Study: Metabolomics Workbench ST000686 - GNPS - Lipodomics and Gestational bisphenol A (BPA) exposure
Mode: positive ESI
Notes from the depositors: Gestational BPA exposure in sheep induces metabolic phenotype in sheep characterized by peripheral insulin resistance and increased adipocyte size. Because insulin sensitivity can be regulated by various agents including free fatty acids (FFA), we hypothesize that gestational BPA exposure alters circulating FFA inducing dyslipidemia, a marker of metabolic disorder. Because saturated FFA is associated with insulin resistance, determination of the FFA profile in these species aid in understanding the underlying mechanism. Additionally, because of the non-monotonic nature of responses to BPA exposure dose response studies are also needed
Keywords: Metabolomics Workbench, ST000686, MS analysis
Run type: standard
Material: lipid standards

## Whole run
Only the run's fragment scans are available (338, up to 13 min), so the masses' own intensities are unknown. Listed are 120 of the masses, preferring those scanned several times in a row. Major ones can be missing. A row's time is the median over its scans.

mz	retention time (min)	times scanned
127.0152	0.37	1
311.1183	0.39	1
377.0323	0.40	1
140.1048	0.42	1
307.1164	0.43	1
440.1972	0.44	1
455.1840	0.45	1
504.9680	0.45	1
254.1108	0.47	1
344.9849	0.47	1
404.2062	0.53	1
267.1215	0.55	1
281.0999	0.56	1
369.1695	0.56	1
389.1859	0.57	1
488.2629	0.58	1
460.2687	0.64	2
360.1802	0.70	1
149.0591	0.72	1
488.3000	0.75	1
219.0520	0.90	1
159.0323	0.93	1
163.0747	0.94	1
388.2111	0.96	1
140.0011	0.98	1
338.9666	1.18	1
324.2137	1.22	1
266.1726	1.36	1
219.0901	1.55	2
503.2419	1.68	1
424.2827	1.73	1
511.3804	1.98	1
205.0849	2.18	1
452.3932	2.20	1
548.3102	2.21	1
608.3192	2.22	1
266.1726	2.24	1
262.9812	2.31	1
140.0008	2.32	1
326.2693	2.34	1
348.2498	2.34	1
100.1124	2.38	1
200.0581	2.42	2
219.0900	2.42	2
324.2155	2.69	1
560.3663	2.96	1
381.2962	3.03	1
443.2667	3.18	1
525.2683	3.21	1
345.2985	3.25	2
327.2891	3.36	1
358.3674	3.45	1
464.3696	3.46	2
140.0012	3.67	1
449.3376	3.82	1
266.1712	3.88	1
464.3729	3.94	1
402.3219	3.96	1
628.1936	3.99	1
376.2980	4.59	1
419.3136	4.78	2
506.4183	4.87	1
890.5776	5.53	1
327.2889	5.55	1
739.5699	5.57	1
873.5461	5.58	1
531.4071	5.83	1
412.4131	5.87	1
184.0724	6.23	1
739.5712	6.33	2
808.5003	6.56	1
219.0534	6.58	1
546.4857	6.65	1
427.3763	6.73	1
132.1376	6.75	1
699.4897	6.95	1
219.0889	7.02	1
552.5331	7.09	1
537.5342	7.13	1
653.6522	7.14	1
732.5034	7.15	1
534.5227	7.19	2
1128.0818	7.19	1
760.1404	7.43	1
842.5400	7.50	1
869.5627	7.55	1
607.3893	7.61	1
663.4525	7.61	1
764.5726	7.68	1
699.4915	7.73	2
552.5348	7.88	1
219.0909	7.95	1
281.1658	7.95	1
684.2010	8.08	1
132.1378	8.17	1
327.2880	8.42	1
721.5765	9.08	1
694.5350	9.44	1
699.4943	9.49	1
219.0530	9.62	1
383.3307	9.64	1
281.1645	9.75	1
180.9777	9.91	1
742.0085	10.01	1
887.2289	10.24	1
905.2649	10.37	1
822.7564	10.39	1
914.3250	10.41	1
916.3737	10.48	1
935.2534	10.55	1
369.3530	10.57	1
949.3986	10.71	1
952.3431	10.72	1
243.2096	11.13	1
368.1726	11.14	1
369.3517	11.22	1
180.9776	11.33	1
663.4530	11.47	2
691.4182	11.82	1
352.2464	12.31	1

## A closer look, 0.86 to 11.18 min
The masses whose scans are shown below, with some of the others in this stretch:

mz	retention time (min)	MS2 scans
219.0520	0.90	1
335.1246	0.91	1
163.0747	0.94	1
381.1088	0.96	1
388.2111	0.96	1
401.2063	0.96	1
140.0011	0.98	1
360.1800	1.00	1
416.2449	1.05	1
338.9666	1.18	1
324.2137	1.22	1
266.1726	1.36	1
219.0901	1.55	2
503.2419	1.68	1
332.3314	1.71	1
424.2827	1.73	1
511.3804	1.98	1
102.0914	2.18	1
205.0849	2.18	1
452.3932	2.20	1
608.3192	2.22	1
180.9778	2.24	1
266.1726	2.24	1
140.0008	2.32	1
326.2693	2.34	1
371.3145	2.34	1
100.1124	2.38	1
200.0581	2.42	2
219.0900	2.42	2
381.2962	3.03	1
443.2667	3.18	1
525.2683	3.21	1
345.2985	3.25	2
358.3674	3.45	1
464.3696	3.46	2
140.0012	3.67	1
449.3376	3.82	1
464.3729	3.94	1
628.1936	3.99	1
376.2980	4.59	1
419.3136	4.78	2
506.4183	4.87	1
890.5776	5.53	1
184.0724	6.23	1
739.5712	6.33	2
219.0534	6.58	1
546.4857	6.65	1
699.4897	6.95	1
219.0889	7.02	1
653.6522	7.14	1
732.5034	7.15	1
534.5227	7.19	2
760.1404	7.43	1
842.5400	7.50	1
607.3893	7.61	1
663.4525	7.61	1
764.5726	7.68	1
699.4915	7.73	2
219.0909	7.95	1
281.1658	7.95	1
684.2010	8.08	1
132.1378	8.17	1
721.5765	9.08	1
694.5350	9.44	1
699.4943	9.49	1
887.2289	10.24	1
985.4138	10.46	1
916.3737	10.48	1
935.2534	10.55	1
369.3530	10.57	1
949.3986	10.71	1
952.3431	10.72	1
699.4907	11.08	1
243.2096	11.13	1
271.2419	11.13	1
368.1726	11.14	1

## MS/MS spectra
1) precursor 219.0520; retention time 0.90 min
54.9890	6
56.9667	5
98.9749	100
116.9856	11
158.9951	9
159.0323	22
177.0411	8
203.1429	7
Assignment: Reads as metal adduct ion. Confidence 0.60.

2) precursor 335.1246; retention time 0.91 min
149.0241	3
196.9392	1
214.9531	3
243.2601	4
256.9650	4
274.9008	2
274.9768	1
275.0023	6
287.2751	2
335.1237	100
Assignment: The ion is C19H20NaO4+. Another ion of the same compound would help confirm this.

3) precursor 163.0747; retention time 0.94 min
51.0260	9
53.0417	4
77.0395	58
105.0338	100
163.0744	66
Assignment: The ion is C10H11O2+. Possibly formed in the source. Confidence 1.00.
Assigned peaks: 163.0744 = C10H11O2+ precursor; 105.0338 = C7H5O+ (C3H6O lost); 77.0395 = C6H5+ (C4H6O2 lost)

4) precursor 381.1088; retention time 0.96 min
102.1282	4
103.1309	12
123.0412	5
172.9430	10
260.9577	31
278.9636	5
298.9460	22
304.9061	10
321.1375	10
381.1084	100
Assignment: The ion is C20H22KO5+. Another ion of the same compound would help confirm this.

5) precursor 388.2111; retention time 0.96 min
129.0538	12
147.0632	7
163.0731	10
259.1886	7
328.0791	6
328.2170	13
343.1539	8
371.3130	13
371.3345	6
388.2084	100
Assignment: Mass differences fit C2H7N to 343.1539.

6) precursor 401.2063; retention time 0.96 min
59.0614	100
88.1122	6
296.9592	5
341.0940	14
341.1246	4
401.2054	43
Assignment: The ion is C22H29N2O5+. Another ion of the same compound would help confirm this. Confidence 0.96.
Assigned peaks: 401.2054 = C22H29N2O5+ precursor; 88.1122 = C5H14N+; 59.0614 = C2H7N2+

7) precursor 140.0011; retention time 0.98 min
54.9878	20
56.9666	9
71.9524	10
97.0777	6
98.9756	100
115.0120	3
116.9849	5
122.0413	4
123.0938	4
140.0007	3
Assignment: Reads as inorganic or metal-containing ion. Confidence 0.80.

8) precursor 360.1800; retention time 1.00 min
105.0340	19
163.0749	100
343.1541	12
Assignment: Tentatively Di(propylene glycol) dibenzoate, CC(COCC(C)OC(=O)c1ccccc1)OC(=O)c1ccccc1 or a related isomer (C20H22O5, [M+NH4]+). Confidence 0.64.
Ranked candidates for C20H22O5 [M+NH4]+: Di(propylene glycol) dibenzoate, CC(COCC(C)OC(=O)c1ccccc1)OC(=O)c1ccccc1: 0.29; 2-(2-benzoyloxypropoxy)propyl benzoate, CC(COC(=O)c1ccccc1)OCC(C)OC(=O)c1ccccc1: 0.10; 2-(1-benzoyloxypropan-2-yloxy)propyl benzoate, CC(COC(=O)c1ccccc1)OC(C)COC(=O)c1ccccc1: 0.08; 3-(3-benzoyloxypropoxy)propyl benzoate, O=C(OCCCOCCCOC(=O)c1ccccc1)c1ccccc1: 0.07; other: 0.46
Assigned peaks: 343.1541 = C20H23O5+ (NH3 lost); 163.0749 = C10H11O2+; 105.0340 = C7H5O+

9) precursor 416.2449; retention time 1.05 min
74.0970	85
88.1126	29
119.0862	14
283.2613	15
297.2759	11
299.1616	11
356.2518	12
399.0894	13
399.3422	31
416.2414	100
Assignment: Small ions: 88.1126 C5H14N+, 74.0970 C4H12N+.

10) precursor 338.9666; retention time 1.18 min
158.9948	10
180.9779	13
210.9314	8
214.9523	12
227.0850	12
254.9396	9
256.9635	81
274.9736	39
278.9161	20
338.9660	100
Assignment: Reads as inorganic or metal-containing ion. Confidence 0.80.

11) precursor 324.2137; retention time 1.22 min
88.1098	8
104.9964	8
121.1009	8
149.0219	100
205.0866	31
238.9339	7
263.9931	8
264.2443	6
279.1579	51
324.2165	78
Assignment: Mass differences fit C2H7N to 279.1579. Formula candidates: C18H30NO4+ 0.13.

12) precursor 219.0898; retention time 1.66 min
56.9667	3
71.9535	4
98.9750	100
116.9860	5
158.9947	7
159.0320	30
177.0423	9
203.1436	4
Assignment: Reads as metal adduct ion. Confidence 0.71.

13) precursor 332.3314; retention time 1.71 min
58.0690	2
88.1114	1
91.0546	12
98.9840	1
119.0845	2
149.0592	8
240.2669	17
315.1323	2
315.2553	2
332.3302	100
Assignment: The ion is C23H42N+. Confidence 1.00. Likely class: Benzene and substituted derivatives.
Assigned peaks: 332.3302 = C23H42N+ precursor; 240.2669 = C16H34N+ (C7H8 lost); 119.0845 = C9H11+; 91.0546 = C7H7+; 88.1114 = C5H14N+

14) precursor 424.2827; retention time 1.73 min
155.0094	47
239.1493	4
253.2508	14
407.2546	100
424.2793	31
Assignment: Mass differences fit NH3 to 407.2546. Formula candidates: C20H43NO6P+ 0.47; C25H39NNaO3+ 0.09.

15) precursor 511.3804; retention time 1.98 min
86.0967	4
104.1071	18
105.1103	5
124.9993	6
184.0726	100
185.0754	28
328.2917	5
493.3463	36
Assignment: Likely formula C25H52NO6P ([M+NH4]+, ion C25H56N2O6P+). Confidence 0.75. Likely class: Glycerophospholipids.
Assigned peaks: 184.0726 = C5H15NO4P+; 104.1071 = C5H14NO+; 86.0967 = C5H12N+

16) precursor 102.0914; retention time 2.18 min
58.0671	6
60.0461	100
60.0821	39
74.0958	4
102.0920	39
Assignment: Best ion formula, uncertain: C5H12NO+.

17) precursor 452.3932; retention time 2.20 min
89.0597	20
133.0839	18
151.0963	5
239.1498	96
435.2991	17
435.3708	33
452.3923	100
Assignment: Likely formula C24H50O6 ([M+NH4]+, ion C24H54NO6+). Confidence 0.97. Likely class: Organooxygen compounds.
Ranked candidates for C24H50O6 [M+NH4]+: CCCCCCCCCCCCCCOCCOCCOCCOCCOCCO: 0.43; CCCCCCCCCCCCC(C)OCCOCCOCCOCCOCCO (in silico): 0.05; other: 0.52
Assigned peaks: 452.3923 = C24H54NO6+ precursor; 435.3708 = C24H51O6+ (NH3 lost); 239.1498 = C10H23O6+; 151.0963 = C6H15O4+

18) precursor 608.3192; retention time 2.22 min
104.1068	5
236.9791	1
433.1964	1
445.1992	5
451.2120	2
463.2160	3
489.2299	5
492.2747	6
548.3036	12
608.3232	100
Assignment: Small ions: 104.1068 C5H14NO+. Possible markers: 104.1068 (choline). Formula candidates: C28H51NO11P+ 0.17.

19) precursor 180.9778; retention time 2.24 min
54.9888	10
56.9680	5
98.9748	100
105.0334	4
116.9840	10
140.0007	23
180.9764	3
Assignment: Reads as inorganic or metal-containing ion. Confidence 0.80.

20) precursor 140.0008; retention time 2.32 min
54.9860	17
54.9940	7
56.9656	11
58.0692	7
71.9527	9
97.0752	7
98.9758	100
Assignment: Reads as inorganic or metal-containing ion. Confidence 0.80.

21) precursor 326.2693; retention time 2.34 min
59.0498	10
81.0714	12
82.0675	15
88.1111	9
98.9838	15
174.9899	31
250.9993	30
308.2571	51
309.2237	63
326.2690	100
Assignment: Mass differences fit H2O to 308.2571. Small ions: 88.1111 C5H14N+, 59.0498 C3H7O+.

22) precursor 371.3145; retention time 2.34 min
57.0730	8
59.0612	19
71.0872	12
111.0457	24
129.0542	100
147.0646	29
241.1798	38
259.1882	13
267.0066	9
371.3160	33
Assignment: Likely formula C22H42O4 ([M+H]+, ion C22H43O4+). Confidence 0.99. Likely class: Fatty Acyls.
Assigned peaks: 371.3160 = C22H43O4+ precursor; 259.1882 = C14H27O4+; 241.1798 = C14H25O3+; 147.0646 = C6H11O4+; 129.0542 = C6H9O3+

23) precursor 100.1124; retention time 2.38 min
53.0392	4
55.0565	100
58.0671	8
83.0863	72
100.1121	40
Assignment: The ion is C6H14N+.

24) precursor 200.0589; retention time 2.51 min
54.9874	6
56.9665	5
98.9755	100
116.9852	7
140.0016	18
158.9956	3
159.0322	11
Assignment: Reads as calcium adduct ion (CaC7H14NO3+). Confidence 0.58.

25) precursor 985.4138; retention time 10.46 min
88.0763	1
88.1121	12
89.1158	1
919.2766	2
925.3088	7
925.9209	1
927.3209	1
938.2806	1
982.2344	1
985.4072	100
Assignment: Small ions: 88.1121 C5H14N+, 88.0763 C4H10NO+.

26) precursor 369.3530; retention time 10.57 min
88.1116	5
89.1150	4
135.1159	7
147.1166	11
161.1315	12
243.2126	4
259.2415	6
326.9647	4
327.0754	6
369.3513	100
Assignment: Best ion formula, uncertain: C27H45+. Confidence 0.84. Likely class: Steroids and steroid derivatives.
Ranked candidates: Cholesterol, CC(C)CCCC(C)C1CCC2C3CC=C4CC(O)CCC4(C)C3CCC12C as [M+H-H2O]+: 0.07; CC(C)CCCC(C)C1CCC2C3C=CC4=CCCCC4(C)C3CCC12C as [M+H]+: 0.05; C=CC(C(C)C)C(C)C1CCC2C3CC=C4CCCCC4(C)C3CCC12C as [M+H]+: 0.03; other: 0.85
Assigned peaks: 369.3513 = C27H45+ precursor; 259.2415 = C19H31+; 161.1315 = C12H17+; 147.1166 = C11H15+; 135.1159 = C10H15+

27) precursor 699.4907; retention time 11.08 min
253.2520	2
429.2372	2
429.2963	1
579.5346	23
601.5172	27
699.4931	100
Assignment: Likely formula C37H73O8P ([M+Na]+, ion C37H73NaO8P+). Confidence 0.80. Likely class: Glycerophospholipids.
Assigned peaks: 699.4931 = C37H73NaO8P+ precursor; 601.5172 = C37H70NaO4+ (H3PO4 lost); 579.5346 = C35H72NaO4+; 429.2372 = C20H39NaO6P+; 253.2520 = C17H33O+

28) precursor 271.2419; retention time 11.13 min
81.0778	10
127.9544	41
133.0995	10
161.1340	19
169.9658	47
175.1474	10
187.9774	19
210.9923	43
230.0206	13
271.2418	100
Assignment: Best ion formula, uncertain: C20H31+. This scan alone may not settle the call.

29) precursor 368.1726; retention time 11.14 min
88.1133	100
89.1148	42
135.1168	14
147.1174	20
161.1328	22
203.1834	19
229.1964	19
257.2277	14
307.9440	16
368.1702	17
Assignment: Small ions: 135.1168 C10H15+, 88.1133 C5H14N+.

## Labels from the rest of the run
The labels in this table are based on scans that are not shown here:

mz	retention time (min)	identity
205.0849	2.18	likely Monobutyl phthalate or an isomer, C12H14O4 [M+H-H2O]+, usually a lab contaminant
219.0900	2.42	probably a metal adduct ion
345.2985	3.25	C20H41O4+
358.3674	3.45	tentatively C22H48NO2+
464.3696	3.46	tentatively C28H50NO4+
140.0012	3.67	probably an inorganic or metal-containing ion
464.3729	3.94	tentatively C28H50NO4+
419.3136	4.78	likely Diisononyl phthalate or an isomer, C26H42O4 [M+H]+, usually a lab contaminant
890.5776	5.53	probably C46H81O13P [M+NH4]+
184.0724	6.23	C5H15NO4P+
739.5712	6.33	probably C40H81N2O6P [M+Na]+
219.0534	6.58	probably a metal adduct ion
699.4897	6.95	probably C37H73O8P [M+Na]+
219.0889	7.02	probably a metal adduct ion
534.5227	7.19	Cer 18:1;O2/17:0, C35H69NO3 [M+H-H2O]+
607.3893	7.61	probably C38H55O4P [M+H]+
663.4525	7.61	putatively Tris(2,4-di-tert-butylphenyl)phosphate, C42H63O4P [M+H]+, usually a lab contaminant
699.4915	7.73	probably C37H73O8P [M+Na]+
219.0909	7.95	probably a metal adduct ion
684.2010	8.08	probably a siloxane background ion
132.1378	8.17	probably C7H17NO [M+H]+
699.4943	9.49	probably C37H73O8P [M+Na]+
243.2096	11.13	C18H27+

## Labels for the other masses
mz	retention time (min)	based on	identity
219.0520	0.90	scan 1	probably a metal adduct ion
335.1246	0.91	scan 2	probably C19H20NaO4+
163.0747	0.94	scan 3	C10H11O2+
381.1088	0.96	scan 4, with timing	probably [M+K]+ of the molecule that gives 360.1800 (tentatively Di(propylene glycol) dibenzoate or an isomer), usually a lab contaminant
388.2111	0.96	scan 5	unassigned
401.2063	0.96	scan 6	probably C22H29N2O5+
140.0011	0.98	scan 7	probably an inorganic or metal-containing ion
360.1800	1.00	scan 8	tentatively Di(propylene glycol) dibenzoate or an isomer, C20H22O5 [M+NH4]+, usually a lab contaminant
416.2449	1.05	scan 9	unassigned
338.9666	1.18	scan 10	probably an inorganic or metal-containing ion
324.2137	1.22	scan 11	unassigned
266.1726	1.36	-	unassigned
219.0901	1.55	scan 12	probably a metal adduct ion
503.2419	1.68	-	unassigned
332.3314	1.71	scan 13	C23H42N+
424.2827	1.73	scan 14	unassigned
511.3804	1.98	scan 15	probably C25H52NO6P [M+NH4]+
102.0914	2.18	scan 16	tentatively C5H12NO+
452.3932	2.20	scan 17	probably C24H50O6 [M+NH4]+
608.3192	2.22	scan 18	unassigned
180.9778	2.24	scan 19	probably an inorganic or metal-containing ion
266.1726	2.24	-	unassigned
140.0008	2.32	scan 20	probably an inorganic or metal-containing ion
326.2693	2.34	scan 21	unassigned
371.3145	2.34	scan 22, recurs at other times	probably C22H42O4 [M+H]+ (perhaps background, or a peak's tail)
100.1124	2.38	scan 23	probably C6H14N+
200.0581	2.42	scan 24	probably a calcium adduct ion
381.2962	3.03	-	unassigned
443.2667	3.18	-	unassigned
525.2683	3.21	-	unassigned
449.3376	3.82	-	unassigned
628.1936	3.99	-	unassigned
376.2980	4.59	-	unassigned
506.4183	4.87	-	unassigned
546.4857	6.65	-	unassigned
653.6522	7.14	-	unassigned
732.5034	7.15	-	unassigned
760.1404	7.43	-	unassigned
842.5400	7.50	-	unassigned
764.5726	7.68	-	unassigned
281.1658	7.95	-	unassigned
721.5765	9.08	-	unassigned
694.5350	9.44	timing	probably [M+NH4]+ of the molecule that gives 699.4943 (C37H73O8P)
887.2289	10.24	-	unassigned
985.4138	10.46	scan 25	unassigned
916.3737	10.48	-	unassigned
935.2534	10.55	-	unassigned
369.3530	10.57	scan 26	tentatively C27H45+
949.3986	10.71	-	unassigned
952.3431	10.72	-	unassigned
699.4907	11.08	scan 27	probably C37H73O8P [M+Na]+
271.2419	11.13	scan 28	tentatively C20H31+
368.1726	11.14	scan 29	unassigned

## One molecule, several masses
- At 1.00 min, 2 masses probably come from one molecule, tentatively Di(propylene glycol) dibenzoate or an isomer (C20H22O5), usually a lab contaminant: 360.1800 [M+NH4]+ and 381.1088 [M+K]+.
- At 9.49 min, 2 masses probably come from one molecule, C37H73O8P: 699.4943 [M+Na]+ and 694.5350 [M+NH4]+.